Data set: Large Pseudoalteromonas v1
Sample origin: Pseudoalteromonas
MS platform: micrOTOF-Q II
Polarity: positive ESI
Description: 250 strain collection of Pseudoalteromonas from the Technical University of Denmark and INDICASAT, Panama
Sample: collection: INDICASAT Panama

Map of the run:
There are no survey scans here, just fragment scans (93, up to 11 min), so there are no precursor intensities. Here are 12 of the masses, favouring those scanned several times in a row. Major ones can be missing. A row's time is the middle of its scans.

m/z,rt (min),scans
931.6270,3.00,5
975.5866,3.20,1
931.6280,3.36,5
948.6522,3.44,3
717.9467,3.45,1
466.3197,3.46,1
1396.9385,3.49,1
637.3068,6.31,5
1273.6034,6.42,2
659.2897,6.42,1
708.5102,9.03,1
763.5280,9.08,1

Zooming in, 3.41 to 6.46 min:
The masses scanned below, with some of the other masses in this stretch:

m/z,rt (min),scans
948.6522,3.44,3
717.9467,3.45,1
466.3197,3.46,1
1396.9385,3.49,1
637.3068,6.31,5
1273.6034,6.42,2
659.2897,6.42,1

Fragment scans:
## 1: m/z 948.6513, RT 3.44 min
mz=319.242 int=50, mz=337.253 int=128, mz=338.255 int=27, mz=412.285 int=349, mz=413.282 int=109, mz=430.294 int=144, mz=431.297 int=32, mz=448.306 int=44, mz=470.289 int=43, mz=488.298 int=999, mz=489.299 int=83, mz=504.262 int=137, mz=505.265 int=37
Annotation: Likely glycocholic acid, CC(CCC(=O)NCC(=O)O)C1CCC2C3C(O)CC4CC(O)CCC4(C)C3CC(O)C12C or a close isomer (C26H43NO6, [2M+NH4]+). Another ion of the same compound would help confirm this.
Annotated peaks: 412.285 C26H38NO3+; 337.253 C24H33O+; 319.242 C24H31+

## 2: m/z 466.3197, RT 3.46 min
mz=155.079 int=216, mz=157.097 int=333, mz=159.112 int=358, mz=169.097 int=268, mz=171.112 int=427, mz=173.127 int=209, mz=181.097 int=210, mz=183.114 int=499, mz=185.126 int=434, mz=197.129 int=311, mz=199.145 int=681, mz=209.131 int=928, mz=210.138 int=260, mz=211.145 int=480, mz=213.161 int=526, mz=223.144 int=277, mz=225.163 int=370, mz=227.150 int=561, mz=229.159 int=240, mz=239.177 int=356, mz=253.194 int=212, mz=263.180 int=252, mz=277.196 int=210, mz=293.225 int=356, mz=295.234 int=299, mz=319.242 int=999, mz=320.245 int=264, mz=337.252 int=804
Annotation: glycocholic acid, CC(CCC(=O)NCC(=O)O)C1CCC2C3C(O)CC4CC(O)CCC4(C)C3CC(O)C12C or a close isomer (C26H43NO6, [M+H]+). Some main peaks are unassigned, so the spectrum may be mixed.

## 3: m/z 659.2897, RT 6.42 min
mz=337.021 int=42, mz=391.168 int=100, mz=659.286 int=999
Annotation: Likely formula C33H50O8P2 ([M+Na]+, ion C33H50NaO8P2+). Another ion of the same compound would help confirm this.

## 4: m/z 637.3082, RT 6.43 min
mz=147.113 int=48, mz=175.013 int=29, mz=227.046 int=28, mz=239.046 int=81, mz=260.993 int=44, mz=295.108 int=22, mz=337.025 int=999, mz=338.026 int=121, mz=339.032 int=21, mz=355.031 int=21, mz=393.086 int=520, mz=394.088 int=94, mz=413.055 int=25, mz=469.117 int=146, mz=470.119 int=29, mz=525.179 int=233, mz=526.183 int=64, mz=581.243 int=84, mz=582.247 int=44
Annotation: Likely formula C33H50O8P2 ([M+H]+, ion C33H51O8P2+).
Chance of each structure for C33H50O8P2 [M+H]+: CC(C)(C)c1ccc(OP2(=O)OCC3(CO2)COP(=O)(Oc2ccc(C(C)(C)C)cc2C(C)(C)C)OC3)c(C(C)(C)C)c1 0.48; not listed 0.52
Annotated peaks: 581.243 C29H43O8P2+ loss of C4H8; 525.179 C25H35O8P2+; 469.117 C21H27O8P2+; 393.086 C15H23O8P2+

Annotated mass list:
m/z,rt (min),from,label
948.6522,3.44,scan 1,"likely glycocholic acid or an isomer, C26H43NO6 [2M+NH4]+"
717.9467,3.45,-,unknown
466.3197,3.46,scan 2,"likely glycocholic acid or an isomer, C26H43NO6 [M+H]+ (the spectrum may be mixed)"
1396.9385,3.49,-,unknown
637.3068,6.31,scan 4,probably C33H50O8P2 [M+H]+
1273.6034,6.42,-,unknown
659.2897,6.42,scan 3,probably C33H50O8P2 [M+Na]+